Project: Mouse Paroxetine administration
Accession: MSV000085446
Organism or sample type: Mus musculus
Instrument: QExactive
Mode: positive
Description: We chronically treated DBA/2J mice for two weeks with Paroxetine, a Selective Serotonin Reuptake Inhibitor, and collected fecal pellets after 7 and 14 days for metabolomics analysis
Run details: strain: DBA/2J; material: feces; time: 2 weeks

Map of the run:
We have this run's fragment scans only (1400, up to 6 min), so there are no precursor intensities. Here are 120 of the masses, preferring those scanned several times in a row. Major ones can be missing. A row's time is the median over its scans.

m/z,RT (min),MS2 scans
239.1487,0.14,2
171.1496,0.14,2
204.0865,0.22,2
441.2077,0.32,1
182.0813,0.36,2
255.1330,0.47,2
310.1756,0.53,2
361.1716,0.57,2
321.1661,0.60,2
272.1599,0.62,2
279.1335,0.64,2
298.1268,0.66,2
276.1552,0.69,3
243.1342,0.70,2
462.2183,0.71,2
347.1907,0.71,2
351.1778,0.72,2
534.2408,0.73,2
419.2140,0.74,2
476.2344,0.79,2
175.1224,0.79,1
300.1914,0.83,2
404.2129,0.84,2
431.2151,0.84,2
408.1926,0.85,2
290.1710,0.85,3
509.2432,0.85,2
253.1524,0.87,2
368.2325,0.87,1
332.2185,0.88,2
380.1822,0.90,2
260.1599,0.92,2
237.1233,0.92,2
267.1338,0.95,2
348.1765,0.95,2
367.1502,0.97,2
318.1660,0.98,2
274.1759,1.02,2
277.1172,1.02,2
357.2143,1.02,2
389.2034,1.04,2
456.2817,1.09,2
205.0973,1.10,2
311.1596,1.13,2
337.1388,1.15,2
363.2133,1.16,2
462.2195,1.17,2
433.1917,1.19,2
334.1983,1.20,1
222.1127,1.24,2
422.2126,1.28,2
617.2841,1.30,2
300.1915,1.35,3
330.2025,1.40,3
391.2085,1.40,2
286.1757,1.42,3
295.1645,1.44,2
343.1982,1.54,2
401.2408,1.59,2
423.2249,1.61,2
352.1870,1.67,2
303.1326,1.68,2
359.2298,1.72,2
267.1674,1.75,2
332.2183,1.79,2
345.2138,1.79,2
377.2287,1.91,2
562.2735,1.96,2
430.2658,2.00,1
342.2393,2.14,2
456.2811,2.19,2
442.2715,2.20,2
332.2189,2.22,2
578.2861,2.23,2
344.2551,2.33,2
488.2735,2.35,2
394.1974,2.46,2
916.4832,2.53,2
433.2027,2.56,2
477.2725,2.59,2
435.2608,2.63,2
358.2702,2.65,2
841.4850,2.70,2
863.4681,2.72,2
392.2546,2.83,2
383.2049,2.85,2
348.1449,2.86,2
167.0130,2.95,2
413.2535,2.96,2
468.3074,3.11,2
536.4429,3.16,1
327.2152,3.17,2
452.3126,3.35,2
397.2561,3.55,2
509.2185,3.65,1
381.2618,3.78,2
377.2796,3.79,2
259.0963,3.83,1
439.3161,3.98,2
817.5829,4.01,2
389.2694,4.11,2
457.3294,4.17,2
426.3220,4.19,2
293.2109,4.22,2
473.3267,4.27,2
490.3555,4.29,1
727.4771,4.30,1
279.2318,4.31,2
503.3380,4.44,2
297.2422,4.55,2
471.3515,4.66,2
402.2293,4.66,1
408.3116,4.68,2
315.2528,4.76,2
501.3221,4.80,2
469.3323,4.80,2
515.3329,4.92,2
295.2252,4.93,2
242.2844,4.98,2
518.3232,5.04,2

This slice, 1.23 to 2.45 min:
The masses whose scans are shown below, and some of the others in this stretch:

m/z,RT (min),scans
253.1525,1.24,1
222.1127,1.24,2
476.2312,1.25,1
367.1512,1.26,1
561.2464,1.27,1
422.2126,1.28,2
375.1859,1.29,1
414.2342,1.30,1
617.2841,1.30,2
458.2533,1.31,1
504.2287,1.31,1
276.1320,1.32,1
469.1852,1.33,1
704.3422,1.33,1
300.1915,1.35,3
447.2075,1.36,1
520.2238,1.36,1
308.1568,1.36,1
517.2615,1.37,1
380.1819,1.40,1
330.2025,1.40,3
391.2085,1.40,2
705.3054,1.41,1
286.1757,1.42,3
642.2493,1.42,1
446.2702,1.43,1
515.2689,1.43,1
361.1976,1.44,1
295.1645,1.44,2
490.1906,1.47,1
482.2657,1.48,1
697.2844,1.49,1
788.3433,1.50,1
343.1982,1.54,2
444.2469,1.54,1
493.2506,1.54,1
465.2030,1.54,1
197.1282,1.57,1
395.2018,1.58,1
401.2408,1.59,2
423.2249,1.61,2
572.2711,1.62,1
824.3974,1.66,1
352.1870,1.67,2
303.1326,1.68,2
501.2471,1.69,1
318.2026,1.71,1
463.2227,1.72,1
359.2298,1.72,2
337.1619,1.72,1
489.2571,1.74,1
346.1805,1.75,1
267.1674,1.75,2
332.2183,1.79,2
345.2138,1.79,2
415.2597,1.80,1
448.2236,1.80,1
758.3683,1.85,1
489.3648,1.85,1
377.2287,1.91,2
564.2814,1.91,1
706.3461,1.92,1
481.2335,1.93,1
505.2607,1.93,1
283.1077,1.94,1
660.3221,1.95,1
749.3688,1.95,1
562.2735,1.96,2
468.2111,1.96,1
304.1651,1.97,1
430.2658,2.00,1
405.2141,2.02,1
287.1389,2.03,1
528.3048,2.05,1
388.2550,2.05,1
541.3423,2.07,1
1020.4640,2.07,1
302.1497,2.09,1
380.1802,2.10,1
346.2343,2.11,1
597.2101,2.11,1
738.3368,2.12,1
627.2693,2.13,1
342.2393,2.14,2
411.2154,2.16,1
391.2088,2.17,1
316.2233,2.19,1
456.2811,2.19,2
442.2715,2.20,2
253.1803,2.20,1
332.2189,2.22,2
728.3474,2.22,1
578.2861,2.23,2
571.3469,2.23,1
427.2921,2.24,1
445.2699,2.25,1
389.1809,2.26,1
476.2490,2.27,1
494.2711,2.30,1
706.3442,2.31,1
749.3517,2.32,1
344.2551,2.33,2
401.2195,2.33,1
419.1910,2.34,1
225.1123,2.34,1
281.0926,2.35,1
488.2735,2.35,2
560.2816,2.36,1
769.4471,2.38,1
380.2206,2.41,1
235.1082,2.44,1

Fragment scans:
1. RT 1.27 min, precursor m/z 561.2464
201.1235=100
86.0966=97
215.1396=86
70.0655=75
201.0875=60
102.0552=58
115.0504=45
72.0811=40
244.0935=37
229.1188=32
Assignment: Fragments with one fitting formula: 115.0504 C4H7N2O2+, 102.0552 C4H8NO2+, 86.0966 C5H12N+, 72.0811 C4H10N+, 70.0655 C4H8N+. Possible markers: 86.0966 (leucine or isoleucine immonium), 70.0655 (proline immonium). No confident formula. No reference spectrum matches.

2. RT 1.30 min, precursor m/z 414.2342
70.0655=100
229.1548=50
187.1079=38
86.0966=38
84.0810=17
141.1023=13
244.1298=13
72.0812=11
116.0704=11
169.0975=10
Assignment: Ion C18H32N5O6+, likely [M+H]+ of C18H31N5O6; structure open. Confidence 0.95.
Assigned peaks: 70.0655 C4H8N+ | 72.0812 C4H10N+ | 84.0810 C5H10N+ | 86.0966 C5H12N+ | 116.0704 C5H10NO2+ | 141.1023 C7H13N2O+ | 169.0975 C8H13N2O2+ | 187.1079 C8H15N2O3+ | 229.1548 C11H21N2O3+ | 244.1298 C10H18N3O4+

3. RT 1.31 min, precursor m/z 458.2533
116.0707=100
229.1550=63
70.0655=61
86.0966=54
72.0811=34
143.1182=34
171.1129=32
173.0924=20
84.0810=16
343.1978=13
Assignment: Fragments with one fitting formula: 143.1182 C7H15N2O+, 116.0707 C5H10NO2+, 86.0966 C5H12N+, 84.0810 C5H10N+, 72.0811 C4H10N+, 70.0655 C4H8N+. Possible markers: 86.0966 (leucine or isoleucine immonium), 84.0810 (lysine or pipecolate immonium), 70.0655 (proline immonium). No confident formula. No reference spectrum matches.

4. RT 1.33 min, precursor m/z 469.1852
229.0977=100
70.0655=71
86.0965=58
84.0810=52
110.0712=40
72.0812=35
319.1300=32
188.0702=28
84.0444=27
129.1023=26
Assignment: Fragments with one fitting formula: 110.0712 C5H8N3+, 86.0965 C5H12N+, 84.0810 C5H10N+, 84.0444 C4H6NO+, 72.0812 C4H10N+, 70.0655 C4H8N+. Possible markers: 110.0712 (histidine immonium), 86.0965 (leucine or isoleucine immonium), 84.0810 (lysine or pipecolate immonium). No confident formula. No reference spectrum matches.

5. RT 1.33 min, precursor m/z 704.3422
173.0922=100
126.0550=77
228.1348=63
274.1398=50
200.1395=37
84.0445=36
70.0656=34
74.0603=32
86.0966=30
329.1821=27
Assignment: Ion C29H50N7O13+, likely [M+H]+ of C29H49N7O13; structure open. Confidence 0.93. Class: Carboxylic acids and derivatives.
Assigned peaks: 70.0656 C4H8N+ | 74.0603 C3H8NO+ | 84.0445 C4H6NO+ | 86.0966 C5H12N+ | 126.0550 C6H8NO2+ | 173.0922 C7H13N2O3+ | 200.1395 C9H18N3O2+ | 228.1348 C10H18N3O3+ | 274.1398 C11H20N3O5+

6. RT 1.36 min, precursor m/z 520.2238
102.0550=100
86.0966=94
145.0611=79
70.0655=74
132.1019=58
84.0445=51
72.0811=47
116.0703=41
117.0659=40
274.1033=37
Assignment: Ion C20H34N5O11+, likely [M+H]+ of C20H33N5O11; structure open. Confidence 0.96.
Assigned peaks: 70.0655 C4H8N+ | 72.0811 C4H10N+ | 84.0445 C4H6NO+ | 86.0966 C5H12N+ | 102.0550 C4H8NO2+ | 116.0703 C5H10NO2+ | 117.0659 C4H9N2O2+ | 132.1019 C6H14NO2+ | 145.0611 C5H9N2O3+ | 274.1033 C10H16N3O6+

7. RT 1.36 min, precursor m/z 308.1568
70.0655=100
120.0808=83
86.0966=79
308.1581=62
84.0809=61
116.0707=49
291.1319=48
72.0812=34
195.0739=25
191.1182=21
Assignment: Tentative composition C13H23N3NaO4+. The call may need more than this one scan. Confidence 0.62.
Assigned peaks: 70.0655 C4H8N+ | 72.0812 C4H10N+ | 84.0809 C5H10N+ | 86.0966 C5H12N+ | 116.0707 C5H10NO2+ | 120.0808 C8H10N+ | 191.1182 C11H15N2O+ | 195.0739 C7H12N2NaO3+ | 291.1319 C13H20N2NaO4+ loss of NH3 | 308.1581 C13H23N3NaO4+ (precursor)

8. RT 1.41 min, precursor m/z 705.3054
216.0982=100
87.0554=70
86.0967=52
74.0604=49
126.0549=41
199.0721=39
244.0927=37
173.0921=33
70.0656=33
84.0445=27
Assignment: Precursor ion composition C26H49N4O18+; no structure assigned.
Assigned peaks: 70.0656 C4H8N+ | 74.0604 C3H8NO+ | 84.0445 C4H6NO+ | 86.0967 C5H12N+ | 87.0554 C3H7N2O+ | 126.0549 C6H8NO2+ | 173.0921 C7H13N2O3+ | 199.0721 C8H11N2O4+ | 216.0982 C8H14N3O4+ | 244.0927 C9H14N3O5+

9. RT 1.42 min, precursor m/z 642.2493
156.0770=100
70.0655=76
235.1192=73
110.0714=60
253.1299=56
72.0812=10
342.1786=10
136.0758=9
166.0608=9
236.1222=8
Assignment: Ion formula C29H36N7O10+; adduct and structure open. Confidence 0.98. Class: Polypeptides.
Assigned peaks: 70.0655 C4H8N+ | 72.0812 C4H10N+ | 110.0714 C5H8N3+ | 136.0758 C8H10NO+ | 156.0770 C6H10N3O2+ | 166.0608 C7H8N3O2+ | 342.1786 C14H24N5O5+

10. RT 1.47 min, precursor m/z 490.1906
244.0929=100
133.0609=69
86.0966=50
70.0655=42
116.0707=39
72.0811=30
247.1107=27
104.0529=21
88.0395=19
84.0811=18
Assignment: Fragments with one fitting formula: 116.0707 C5H10NO2+, 88.0395 C3H6NO2+, 86.0966 C5H12N+, 84.0811 C5H10N+, 72.0811 C4H10N+, 70.0655 C4H8N+. Possible markers: 86.0966 (leucine or isoleucine immonium), 84.0811 (lysine or pipecolate immonium), 70.0655 (proline immonium). No confident formula. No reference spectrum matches.

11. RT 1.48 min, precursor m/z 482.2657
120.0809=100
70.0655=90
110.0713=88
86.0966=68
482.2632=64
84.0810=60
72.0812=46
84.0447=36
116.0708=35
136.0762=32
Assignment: Fragments with one fitting formula: 136.0762 C8H10NO+, 120.0809 C8H10N+, 116.0708 C5H10NO2+, 110.0713 C5H8N3+, 86.0966 C5H12N+, 84.0810 C5H10N+, 84.0447 C4H6NO+, 72.0812 C4H10N+, 70.0655 C4H8N+. Possible markers: 136.0762 (tyrosine immonium), 120.0809 (phenylalanine immonium), 110.0713 (histidine immonium). Formula candidates: C27H36N3O5+, score 0.21. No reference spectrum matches.

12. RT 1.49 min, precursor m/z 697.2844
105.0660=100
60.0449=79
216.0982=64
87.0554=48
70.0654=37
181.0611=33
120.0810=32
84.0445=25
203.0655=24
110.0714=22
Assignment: Fragments with one fitting formula: 120.0810 C8H10N+, 105.0660 C3H9N2O2+, 87.0554 C3H7N2O+, 84.0445 C4H6NO+, 70.0654 C4H8N+, 60.0449 C2H6NO+. Possible markers: 120.0810 (phenylalanine immonium), 84.0445 (glutamate or glutamine fragment), 70.0654 (proline immonium). No confident formula. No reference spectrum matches.

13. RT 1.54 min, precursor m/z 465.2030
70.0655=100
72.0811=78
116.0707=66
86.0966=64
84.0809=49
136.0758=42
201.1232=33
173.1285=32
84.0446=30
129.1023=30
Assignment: Fragments with one fitting formula: 116.0707 C5H10NO2+, 86.0966 C5H12N+, 84.0809 C5H10N+, 84.0446 C4H6NO+, 72.0811 C4H10N+, 70.0655 C4H8N+. Possible markers: 86.0966 (leucine or isoleucine immonium), 84.0809 (lysine or pipecolate immonium), 84.0446 (glutamate or glutamine fragment). Formula candidates: C26H29N2O6+, score 0.31. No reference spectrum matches.

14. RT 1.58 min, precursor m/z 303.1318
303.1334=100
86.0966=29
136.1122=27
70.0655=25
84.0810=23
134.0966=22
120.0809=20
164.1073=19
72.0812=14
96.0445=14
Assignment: Fragments with one fitting formula: 136.1122 C9H14N+, 134.0966 C9H12N+, 120.0809 C8H10N+, 86.0966 C5H12N+, 84.0810 C5H10N+, 72.0812 C4H10N+, 70.0655 C4H8N+. Possible markers: 120.0809 (phenylalanine immonium), 86.0966 (leucine or isoleucine immonium), 84.0810 (lysine or pipecolate immonium). No confident formula. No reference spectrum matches.

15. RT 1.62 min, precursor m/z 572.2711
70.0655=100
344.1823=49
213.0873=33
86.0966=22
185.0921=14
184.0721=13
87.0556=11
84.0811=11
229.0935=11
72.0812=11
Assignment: Fragments with one fitting formula: 87.0556 C3H7N2O+, 86.0966 C5H12N+, 84.0811 C5H10N+, 72.0812 C4H10N+, 70.0655 C4H8N+. Possible markers: 70.0655 (proline immonium). No confident formula. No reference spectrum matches.

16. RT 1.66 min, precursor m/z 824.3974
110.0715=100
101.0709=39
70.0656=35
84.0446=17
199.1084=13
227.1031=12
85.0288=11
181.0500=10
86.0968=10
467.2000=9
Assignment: Fragments with one fitting formula: 101.0709 C4H9N2O+, 86.0968 C5H12N+, 85.0288 C4H5O2+, 84.0446 C4H6NO+, 70.0656 C4H8N+. Possible markers: 84.0446 (glutamate or glutamine fragment), 70.0656 (proline immonium). No confident formula. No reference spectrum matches.

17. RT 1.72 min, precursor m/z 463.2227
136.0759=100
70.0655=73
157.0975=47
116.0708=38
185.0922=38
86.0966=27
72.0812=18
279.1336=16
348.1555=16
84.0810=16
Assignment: Fragments with one fitting formula: 157.0975 C7H13N2O2+, 116.0708 C5H10NO2+, 86.0966 C5H12N+, 84.0810 C5H10N+, 72.0812 C4H10N+, 70.0655 C4H8N+. Possible markers: 86.0966 (leucine or isoleucine immonium), 84.0810 (lysine or pipecolate immonium), 70.0655 (proline immonium). Formula candidates: C19H35N4O7S+, score 0.08. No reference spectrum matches.

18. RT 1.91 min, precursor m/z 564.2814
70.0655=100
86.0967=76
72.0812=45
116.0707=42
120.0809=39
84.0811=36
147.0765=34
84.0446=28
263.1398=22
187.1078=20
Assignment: Fragments with one fitting formula: 147.0765 C5H11N2O3+, 120.0809 C8H10N+, 116.0707 C5H10NO2+, 86.0967 C5H12N+, 84.0811 C5H10N+, 84.0446 C4H6NO+, 72.0812 C4H10N+, 70.0655 C4H8N+. Possible markers: 120.0809 (phenylalanine immonium), 86.0967 (leucine or isoleucine immonium), 84.0811 (lysine or pipecolate immonium). No confident formula. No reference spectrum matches.

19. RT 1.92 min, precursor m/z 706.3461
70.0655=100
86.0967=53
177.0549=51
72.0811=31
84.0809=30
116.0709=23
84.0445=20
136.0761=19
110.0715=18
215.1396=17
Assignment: Fragments with one fitting formula: 136.0761 C8H10NO+, 116.0709 C5H10NO2+, 86.0967 C5H12N+, 84.0809 C5H10N+, 84.0445 C4H6NO+, 72.0811 C4H10N+, 70.0655 C4H8N+. Possible markers: 136.0761 (tyrosine immonium), 86.0967 (leucine or isoleucine immonium), 84.0809 (lysine or pipecolate immonium). No confident formula. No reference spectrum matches.

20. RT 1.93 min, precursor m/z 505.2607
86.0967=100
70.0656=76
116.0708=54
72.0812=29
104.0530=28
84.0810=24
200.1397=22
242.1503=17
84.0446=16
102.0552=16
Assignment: Fragments with one fitting formula: 116.0708 C5H10NO2+, 102.0552 C4H8NO2+, 86.0967 C5H12N+, 84.0810 C5H10N+, 84.0446 C4H6NO+, 72.0812 C4H10N+, 70.0656 C4H8N+. Possible markers: 86.0967 (leucine or isoleucine immonium), 84.0810 (lysine or pipecolate immonium), 84.0446 (glutamate or glutamine fragment). No confident formula. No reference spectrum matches.

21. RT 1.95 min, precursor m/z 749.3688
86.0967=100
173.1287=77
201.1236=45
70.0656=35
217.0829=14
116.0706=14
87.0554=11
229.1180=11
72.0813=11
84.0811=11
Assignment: Formula candidates: C29H57N4O18+, score 0.88. If C29H57N4O18+: assigned ions: 229.1180 C10H17N2O4+, 217.0829 C8H13N2O5+, 201.1236 C9H17N2O3+, 173.1287 C8H17N2O2+, 116.0706 C5H10NO2+, 87.0554 C3H7N2O+, 86.0967 C5H12N+, 84.0811 C5H10N+, 72.0813 C4H10N+, 70.0656 C4H8N+. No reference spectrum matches.

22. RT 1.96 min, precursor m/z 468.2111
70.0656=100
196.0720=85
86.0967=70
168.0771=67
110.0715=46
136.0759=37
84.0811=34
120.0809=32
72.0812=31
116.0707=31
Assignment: Ion C20H30N5O8+, likely [M+H]+ of C20H29N5O8; structure open. Confidence 0.73.
Assigned peaks: 70.0656 C4H8N+ | 72.0812 C4H10N+ | 84.0811 C5H10N+ | 86.0967 C5H12N+ | 110.0715 C5H8N3+ | 116.0707 C5H10NO2+ | 120.0809 C8H10N+ | 136.0759 C8H10NO+ | 168.0771 C7H10N3O2+ | 196.0720 C8H10N3O3+

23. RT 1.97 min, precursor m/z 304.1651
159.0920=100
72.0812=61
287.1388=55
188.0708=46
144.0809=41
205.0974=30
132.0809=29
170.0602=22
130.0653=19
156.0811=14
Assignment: [M+H]+ of C16H21N3O3; probably Val-trp, CC(C)C(N)C(=O)NC(Cc1c[nH]c2ccccc12)C(=O)O or a near isomer. Confidence 0.74. Class: Carboxylic acids and derivatives.
Assigned peaks: 72.0812 C4H10N+ | 130.0653 C9H8N+ | 132.0809 C9H10N+ | 144.0809 C10H10N+ | 156.0811 C11H10N+ | 159.0920 C10H11N2+ | 170.0602 C11H8NO+ | 188.0708 C11H10NO2+ | 205.0974 C11H13N2O2+ loss of C5H9NO | 287.1388 C16H19N2O3+ loss of NH3

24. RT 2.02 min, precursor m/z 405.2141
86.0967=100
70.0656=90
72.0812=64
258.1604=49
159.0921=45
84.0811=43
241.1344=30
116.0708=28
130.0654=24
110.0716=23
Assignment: Tentatively CCC(C)C(NC(=O)C(N)Cc1c[nH]c2ccccc12)C(=O)NC(CO)C(=O)O or a related isomer (C20H28N4O5, [M+H]+). Confidence 0.51. Class: Polypeptides.
Assigned peaks: 70.0656 C4H8N+ | 72.0812 C4H10N+ | 84.0811 C5H10N+ | 86.0967 C5H12N+ | 110.0716 C5H8N3+ | 116.0708 C5H10NO2+ | 130.0654 C9H8N+ | 159.0921 C10H11N2+ | 241.1344 C15H17N2O+ | 258.1604 C15H20N3O+
Candidates for C20H28N4O5 [M+H]+, with the chance of each: CCC(C)C(NC(=O)C(N)Cc1c[nH]c2ccccc12)C(=O)NC(CO)C(=O)O: 0.14 | CC(C)CC(NC(=O)C(N)Cc1c[nH]c2ccccc12)C(=O)NC(CO)C(=O)O: 0.05 | none of these: 0.81

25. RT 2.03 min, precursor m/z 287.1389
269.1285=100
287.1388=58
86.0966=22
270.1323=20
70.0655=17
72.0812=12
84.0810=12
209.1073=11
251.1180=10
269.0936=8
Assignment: Comes out with scan 23, and together they fit one molecule, C16H21N3O3, as [M+H]+ there and [M+H-NH3]+ here. That would make the ion C16H19N2O3+.
Assigned peaks: 70.0655 C4H8N+ | 72.0812 C4H10N+ | 84.0810 C5H10N+ | 86.0966 C5H12N+ | 209.1073 C14H13N2+ loss of C2H6O3 | 251.1180 C16H15N2O+ loss of 2 H2O | 269.1285 C16H17N2O2+ loss of H2O | 287.1388 C16H19N2O3+ (precursor)

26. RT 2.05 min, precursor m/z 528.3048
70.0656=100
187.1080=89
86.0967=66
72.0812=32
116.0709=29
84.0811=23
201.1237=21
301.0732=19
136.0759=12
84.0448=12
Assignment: Tentative composition C24H42N5O8+. Confidence 0.57.
Assigned peaks: 70.0656 C4H8N+ | 72.0812 C4H10N+ | 84.0448 C4H6NO+ | 84.0811 C5H10N+ | 86.0967 C5H12N+ | 116.0709 C5H10NO2+ | 136.0759 C8H10NO+ | 187.1080 C8H15N2O3+ | 201.1237 C9H17N2O3+

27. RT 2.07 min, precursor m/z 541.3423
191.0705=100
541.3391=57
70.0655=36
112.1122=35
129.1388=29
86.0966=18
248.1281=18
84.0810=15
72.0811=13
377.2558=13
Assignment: Ion C30H45N4O5+, likely [M+H]+ of C30H44N4O5; structure open. Confidence 0.88.
Assigned peaks: 70.0655 C4H8N+ | 72.0811 C4H10N+ | 84.0810 C5H10N+ | 86.0966 C5H12N+ | 112.1122 C7H14N+ | 129.1388 C7H17N2+ | 191.0705 C11H11O3+ | 248.1281 C14H18NO3+ | 377.2558 C20H33N4O3+ | 541.3391 C30H45N4O5+ (precursor)

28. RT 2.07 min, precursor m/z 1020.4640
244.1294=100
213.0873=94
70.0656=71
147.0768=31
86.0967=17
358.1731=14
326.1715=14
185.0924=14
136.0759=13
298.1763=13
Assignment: Fragments with one fitting formula: 147.0768 C5H11N2O3+, 86.0967 C5H12N+, 70.0656 C4H8N+. Possible markers: 86.0967 (leucine or isoleucine immonium), 70.0656 (proline immonium). No confident formula. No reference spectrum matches.

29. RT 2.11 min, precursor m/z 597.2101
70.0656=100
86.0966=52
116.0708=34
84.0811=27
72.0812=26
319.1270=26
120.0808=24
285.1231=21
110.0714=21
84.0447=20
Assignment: Fragments with one fitting formula: 120.0808 C8H10N+, 116.0708 C5H10NO2+, 86.0966 C5H12N+, 84.0811 C5H10N+, 84.0447 C4H6NO+, 72.0812 C4H10N+, 70.0656 C4H8N+. Possible markers: 120.0808 (phenylalanine immonium), 86.0966 (leucine or isoleucine immonium), 84.0811 (lysine or pipecolate immonium). No confident formula. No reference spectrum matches.

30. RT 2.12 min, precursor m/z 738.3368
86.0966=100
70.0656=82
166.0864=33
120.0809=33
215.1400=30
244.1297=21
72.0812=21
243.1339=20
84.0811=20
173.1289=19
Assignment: Fragments with one fitting formula: 120.0809 C8H10N+, 86.0966 C5H12N+, 84.0811 C5H10N+, 72.0812 C4H10N+, 70.0656 C4H8N+. Possible markers: 120.0809 (phenylalanine immonium), 86.0966 (leucine or isoleucine immonium), 84.0811 (lysine or pipecolate immonium). No confident formula. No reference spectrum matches.

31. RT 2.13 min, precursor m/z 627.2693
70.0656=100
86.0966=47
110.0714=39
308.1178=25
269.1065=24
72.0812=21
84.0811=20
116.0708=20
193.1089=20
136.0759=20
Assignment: Fragments with one fitting formula: 116.0708 C5H10NO2+, 86.0966 C5H12N+, 84.0811 C5H10N+, 72.0812 C4H10N+, 70.0656 C4H8N+. Possible markers: 86.0966 (leucine or isoleucine immonium), 84.0811 (lysine or pipecolate immonium), 70.0656 (proline immonium). No confident formula. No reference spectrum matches.

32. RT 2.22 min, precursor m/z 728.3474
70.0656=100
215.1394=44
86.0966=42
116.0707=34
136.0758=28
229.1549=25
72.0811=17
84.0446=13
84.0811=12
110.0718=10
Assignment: Fragments with one fitting formula: 116.0707 C5H10NO2+, 86.0966 C5H12N+, 84.0811 C5H10N+, 84.0446 C4H6NO+, 72.0811 C4H10N+, 70.0656 C4H8N+. Possible markers: 86.0966 (leucine or isoleucine immonium), 70.0656 (proline immonium). No confident formula. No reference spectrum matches.

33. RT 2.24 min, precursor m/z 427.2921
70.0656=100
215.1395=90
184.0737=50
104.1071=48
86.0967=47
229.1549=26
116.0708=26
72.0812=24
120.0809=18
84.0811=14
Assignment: Fragments with one fitting formula: 120.0809 C8H10N+, 116.0708 C5H10NO2+, 104.1071 C5H14NO+, 86.0967 C5H12N+, 84.0811 C5H10N+, 72.0812 C4H10N+, 70.0656 C4H8N+. Possible markers: 120.0809 (phenylalanine immonium), 104.1071 (choline), 70.0656 (proline immonium). No confident formula. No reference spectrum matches.

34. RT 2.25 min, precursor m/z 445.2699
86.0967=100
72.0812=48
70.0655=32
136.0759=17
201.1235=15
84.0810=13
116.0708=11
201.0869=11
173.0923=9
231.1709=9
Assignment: Fragments with one fitting formula: 173.0923 C7H13N2O3+, 116.0708 C5H10NO2+, 86.0967 C5H12N+, 84.0810 C5H10N+, 72.0812 C4H10N+, 70.0655 C4H8N+. Possible markers: 86.0967 (leucine or isoleucine immonium), 70.0655 (proline immonium). Formula candidates: C25H37N2O5+, score 0.36. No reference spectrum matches.

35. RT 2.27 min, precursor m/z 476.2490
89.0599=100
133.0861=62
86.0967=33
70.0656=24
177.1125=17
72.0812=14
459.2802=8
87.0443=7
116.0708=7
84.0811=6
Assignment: Tentative composition C23H34N5O6+. The call may need more than this one scan. Confidence 0.56.
Assigned peaks: 70.0656 C4H8N+ | 72.0812 C4H10N+ | 84.0811 C5H10N+ | 86.0967 C5H12N+ | 87.0443 C4H7O2+ | 116.0708 C5H10NO2+

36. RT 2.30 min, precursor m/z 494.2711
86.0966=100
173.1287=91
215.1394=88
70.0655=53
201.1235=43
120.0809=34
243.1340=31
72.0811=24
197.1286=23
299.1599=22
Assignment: Tentative composition C21H40N3O10+. Confidence 0.53.
Assigned peaks: 70.0655 C4H8N+ | 72.0811 C4H10N+ | 86.0966 C5H12N+ | 120.0809 C8H10N+ | 173.1287 C8H17N2O2+ | 197.1286 C10H17N2O2+ | 201.1235 C9H17N2O3+ | 215.1394 C10H19N2O3+ | 243.1340 C11H19N2O4+ | 299.1599 C14H23N2O5+

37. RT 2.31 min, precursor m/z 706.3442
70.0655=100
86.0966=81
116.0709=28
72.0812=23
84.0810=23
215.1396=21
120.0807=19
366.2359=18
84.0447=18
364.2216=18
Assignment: Fragments with one fitting formula: 120.0807 C8H10N+, 116.0709 C5H10NO2+, 86.0966 C5H12N+, 84.0810 C5H10N+, 84.0447 C4H6NO+, 72.0812 C4H10N+, 70.0655 C4H8N+. Possible markers: 120.0807 (phenylalanine immonium), 86.0966 (leucine or isoleucine immonium), 84.0810 (lysine or pipecolate immonium). No confident formula. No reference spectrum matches.

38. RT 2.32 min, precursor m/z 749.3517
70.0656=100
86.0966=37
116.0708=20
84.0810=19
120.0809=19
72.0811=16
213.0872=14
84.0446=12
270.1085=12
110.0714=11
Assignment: Fragments with one fitting formula: 120.0809 C8H10N+, 116.0708 C5H10NO2+, 86.0966 C5H12N+, 84.0810 C5H10N+, 84.0446 C4H6NO+, 72.0811 C4H10N+, 70.0656 C4H8N+. Possible markers: 120.0809 (phenylalanine immonium), 86.0966 (leucine or isoleucine immonium), 84.0810 (lysine or pipecolate immonium). No confident formula. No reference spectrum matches.

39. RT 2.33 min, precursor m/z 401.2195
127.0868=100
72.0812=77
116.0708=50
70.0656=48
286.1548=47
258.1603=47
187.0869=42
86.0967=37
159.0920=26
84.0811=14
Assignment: Tentatively CC(C)C(N)C(=O)NC(Cc1c[nH]c2ccccc12)C(=O)N1CCCC1C(=O)O or a related isomer (C21H28N4O4, [M+H]+). Confidence 0.51. Class: Carboxylic acids and derivatives.
Assigned peaks: 70.0656 C4H8N+ | 72.0812 C4H10N+ | 84.0811 C5H10N+ | 86.0967 C5H12N+ | 116.0708 C5H10NO2+ | 127.0868 C6H11N2O+ | 159.0920 C10H11N2+ | 187.0869 C11H11N2O+ | 258.1603 C15H20N3O+ | 286.1548 C16H20N3O2+
Candidates for C21H28N4O4 [M+H]+, with the chance of each: CC(C)C(N)C(=O)NC(Cc1c[nH]c2ccccc12)C(=O)N1CCCC1C(=O)O: 0.14 | none of these: 0.86

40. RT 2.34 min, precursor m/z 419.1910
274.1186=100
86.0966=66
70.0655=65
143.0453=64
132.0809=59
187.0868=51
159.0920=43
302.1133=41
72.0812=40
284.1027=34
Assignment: Tentatively CC(C)C(NC(=O)C(Cc1c[nH]c2ccccc12)NC(=O)C(N)CC(=O)O)C(=O)O or a related isomer (C20H26N4O6, [M+H]+). Confidence 0.59. Class: Polypeptides.
Assigned peaks: 70.0655 C4H8N+ | 72.0812 C4H10N+ | 86.0966 C5H12N+ | 132.0809 C9H10N+ | 143.0453 C5H7N2O3+ | 159.0920 C10H11N2+ | 187.0868 C11H11N2O+ | 274.1186 C14H16N3O3+ | 284.1027 C15H14N3O3+ | 302.1133 C15H16N3O4+

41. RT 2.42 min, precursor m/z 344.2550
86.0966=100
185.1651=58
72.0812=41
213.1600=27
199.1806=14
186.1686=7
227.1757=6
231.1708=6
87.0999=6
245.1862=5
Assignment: Ion C17H34N3O4+, likely [M+H]+ of C17H33N3O4; structure open. Confidence 0.99. Class: Polypeptides.
Assigned peaks: 72.0812 C4H10N+ | 86.0966 C5H12N+ | 185.1651 C10H21N2O+ | 199.1806 C11H23N2O+ | 213.1600 C11H21N2O2+ | 227.1757 C12H23N2O2+ | 231.1708 C11H23N2O3+ | 245.1862 C12H25N2O3+ loss of C5H9NO
Candidates for C17H33N3O4 [M+H]+, with the chance of each: Val-Ile-Ile, CCC(C)C(NC(=O)C(NC(=O)C(N)C(C)C)C(C)CC)C(=O)O: 0.06 | Val-Ile-Leu, CCC(C)C(NC(=O)C(N)C(C)C)C(=O)NC(CC(C)C)C(=O)O: 0.04 | Val-Leu-Ile, CCC(C)C(NC(=O)C(CC(C)C)NC(=O)C(N)C(C)C)C(=O)O: 0.03 | none of these: 0.87

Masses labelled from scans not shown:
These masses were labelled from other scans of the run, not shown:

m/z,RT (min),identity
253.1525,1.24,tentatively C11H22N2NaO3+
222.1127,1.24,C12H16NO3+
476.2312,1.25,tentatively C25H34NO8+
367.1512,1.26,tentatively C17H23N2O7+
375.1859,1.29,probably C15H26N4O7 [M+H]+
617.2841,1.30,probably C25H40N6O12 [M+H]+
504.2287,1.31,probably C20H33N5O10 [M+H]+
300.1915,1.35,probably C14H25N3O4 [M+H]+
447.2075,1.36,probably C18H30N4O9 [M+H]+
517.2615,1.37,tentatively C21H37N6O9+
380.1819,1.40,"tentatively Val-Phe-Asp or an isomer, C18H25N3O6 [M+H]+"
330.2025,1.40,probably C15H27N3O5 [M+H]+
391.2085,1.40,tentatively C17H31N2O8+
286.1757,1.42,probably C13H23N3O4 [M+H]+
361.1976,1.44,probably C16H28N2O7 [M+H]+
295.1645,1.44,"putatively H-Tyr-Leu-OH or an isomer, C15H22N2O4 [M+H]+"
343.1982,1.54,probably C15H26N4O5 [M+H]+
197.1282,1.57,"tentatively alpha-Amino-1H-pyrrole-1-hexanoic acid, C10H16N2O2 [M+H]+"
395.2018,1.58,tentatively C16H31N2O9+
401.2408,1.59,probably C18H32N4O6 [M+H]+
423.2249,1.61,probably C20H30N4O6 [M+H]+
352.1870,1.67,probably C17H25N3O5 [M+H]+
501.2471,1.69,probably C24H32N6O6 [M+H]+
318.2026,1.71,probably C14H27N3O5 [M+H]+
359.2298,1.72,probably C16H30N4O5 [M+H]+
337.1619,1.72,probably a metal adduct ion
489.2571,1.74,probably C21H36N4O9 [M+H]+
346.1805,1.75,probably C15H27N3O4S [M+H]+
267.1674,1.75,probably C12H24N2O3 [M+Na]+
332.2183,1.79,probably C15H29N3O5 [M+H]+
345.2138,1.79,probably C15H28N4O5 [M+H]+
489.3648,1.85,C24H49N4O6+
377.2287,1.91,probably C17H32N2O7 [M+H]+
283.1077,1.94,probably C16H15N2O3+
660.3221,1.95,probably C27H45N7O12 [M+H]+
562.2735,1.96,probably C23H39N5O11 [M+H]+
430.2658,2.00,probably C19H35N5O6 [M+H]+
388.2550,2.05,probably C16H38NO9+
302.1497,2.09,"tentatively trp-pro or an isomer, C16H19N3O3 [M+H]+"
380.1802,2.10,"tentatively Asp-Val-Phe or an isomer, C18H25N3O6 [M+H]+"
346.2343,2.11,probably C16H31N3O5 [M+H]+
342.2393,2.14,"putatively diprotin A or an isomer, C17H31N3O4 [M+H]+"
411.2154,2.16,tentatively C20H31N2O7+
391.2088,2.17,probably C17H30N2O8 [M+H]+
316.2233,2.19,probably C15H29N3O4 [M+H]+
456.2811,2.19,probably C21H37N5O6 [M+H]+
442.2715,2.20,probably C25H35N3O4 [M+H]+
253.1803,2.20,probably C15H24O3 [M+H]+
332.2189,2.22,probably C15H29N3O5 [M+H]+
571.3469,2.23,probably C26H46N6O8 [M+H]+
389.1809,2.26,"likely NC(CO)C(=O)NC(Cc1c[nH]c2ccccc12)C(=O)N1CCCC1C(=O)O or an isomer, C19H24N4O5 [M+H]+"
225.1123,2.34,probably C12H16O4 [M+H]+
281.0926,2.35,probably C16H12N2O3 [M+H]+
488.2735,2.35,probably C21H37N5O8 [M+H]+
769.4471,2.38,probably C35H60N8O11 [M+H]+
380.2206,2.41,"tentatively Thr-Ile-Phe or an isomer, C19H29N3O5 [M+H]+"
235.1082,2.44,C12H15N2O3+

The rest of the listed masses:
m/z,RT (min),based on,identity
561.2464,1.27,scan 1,unassigned
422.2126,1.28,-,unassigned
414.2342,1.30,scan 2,probably C18H31N5O6 [M+H]+
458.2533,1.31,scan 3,unassigned
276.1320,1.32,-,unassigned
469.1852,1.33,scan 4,unassigned
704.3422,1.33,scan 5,probably C29H49N7O13 [M+H]+
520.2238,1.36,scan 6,probably C20H33N5O11 [M+H]+
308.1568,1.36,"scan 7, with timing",probably [M+Na]+ of the molecule that gives 286.1757 (C13H23N3O4)
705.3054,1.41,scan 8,C26H49N4O18+
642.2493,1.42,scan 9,C29H36N7O10+
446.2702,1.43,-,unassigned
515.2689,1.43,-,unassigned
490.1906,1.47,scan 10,unassigned
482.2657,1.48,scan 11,unassigned
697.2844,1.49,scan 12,unassigned
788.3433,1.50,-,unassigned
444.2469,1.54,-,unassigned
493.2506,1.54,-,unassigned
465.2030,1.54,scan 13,unassigned
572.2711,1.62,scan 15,unassigned
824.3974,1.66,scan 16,unassigned
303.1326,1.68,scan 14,unassigned
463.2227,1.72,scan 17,unassigned
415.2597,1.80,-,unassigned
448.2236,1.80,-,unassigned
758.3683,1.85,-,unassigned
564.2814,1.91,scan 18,unassigned
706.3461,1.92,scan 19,unassigned
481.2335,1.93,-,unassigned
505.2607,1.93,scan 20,unassigned
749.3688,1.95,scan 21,unassigned
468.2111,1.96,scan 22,probably C20H29N5O8 [M+H]+
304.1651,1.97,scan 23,"likely Val-trp or an isomer, C16H21N3O3 [M+H]+"
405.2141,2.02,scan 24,"tentatively CCC(C)C(NC(=O)C(N)Cc1c[nH]c2ccccc12)C(=O)NC(CO)C(=O)O or an isomer, C20H28N4O5 [M+H]+"
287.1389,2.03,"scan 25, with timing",probably [M+H-NH3]+ of the molecule that gives 304.1651 (likely Val-trp or an isomer)
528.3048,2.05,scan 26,tentatively C24H42N5O8+
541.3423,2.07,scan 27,probably C30H44N4O5 [M+H]+
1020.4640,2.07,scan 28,unassigned
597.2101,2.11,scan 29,unassigned
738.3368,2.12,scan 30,unassigned
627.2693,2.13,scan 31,unassigned
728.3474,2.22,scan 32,unassigned
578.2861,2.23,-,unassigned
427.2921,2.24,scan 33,unassigned
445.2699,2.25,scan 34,unassigned
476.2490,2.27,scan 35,tentatively C23H34N5O6+
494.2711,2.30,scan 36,tentatively C21H40N3O10+
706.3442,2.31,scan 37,unassigned
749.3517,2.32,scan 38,unassigned
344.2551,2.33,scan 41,probably C17H33N3O4 [M+H]+
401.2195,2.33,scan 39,"tentatively CC(C)C(N)C(=O)NC(Cc1c[nH]c2ccccc12)C(=O)N1CCCC1C(=O)O or an isomer, C21H28N4O4 [M+H]+"
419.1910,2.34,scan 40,"tentatively CC(C)C(NC(=O)C(Cc1c[nH]c2ccccc12)NC(=O)C(N)CC(=O)O)C(=O)O or an isomer, C20H26N4O6 [M+H]+"
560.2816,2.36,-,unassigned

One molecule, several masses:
- At 1.42 min, 2 masses probably come from one molecule, C13H23N3O4: 286.1757 [M+H]+ and 308.1568 [M+Na]+.
- At 1.97 min, 2 masses probably come from one molecule, likely Val-trp or an isomer (C16H21N3O3): 304.1651 [M+H]+ and 287.1389 [M+H-NH3]+.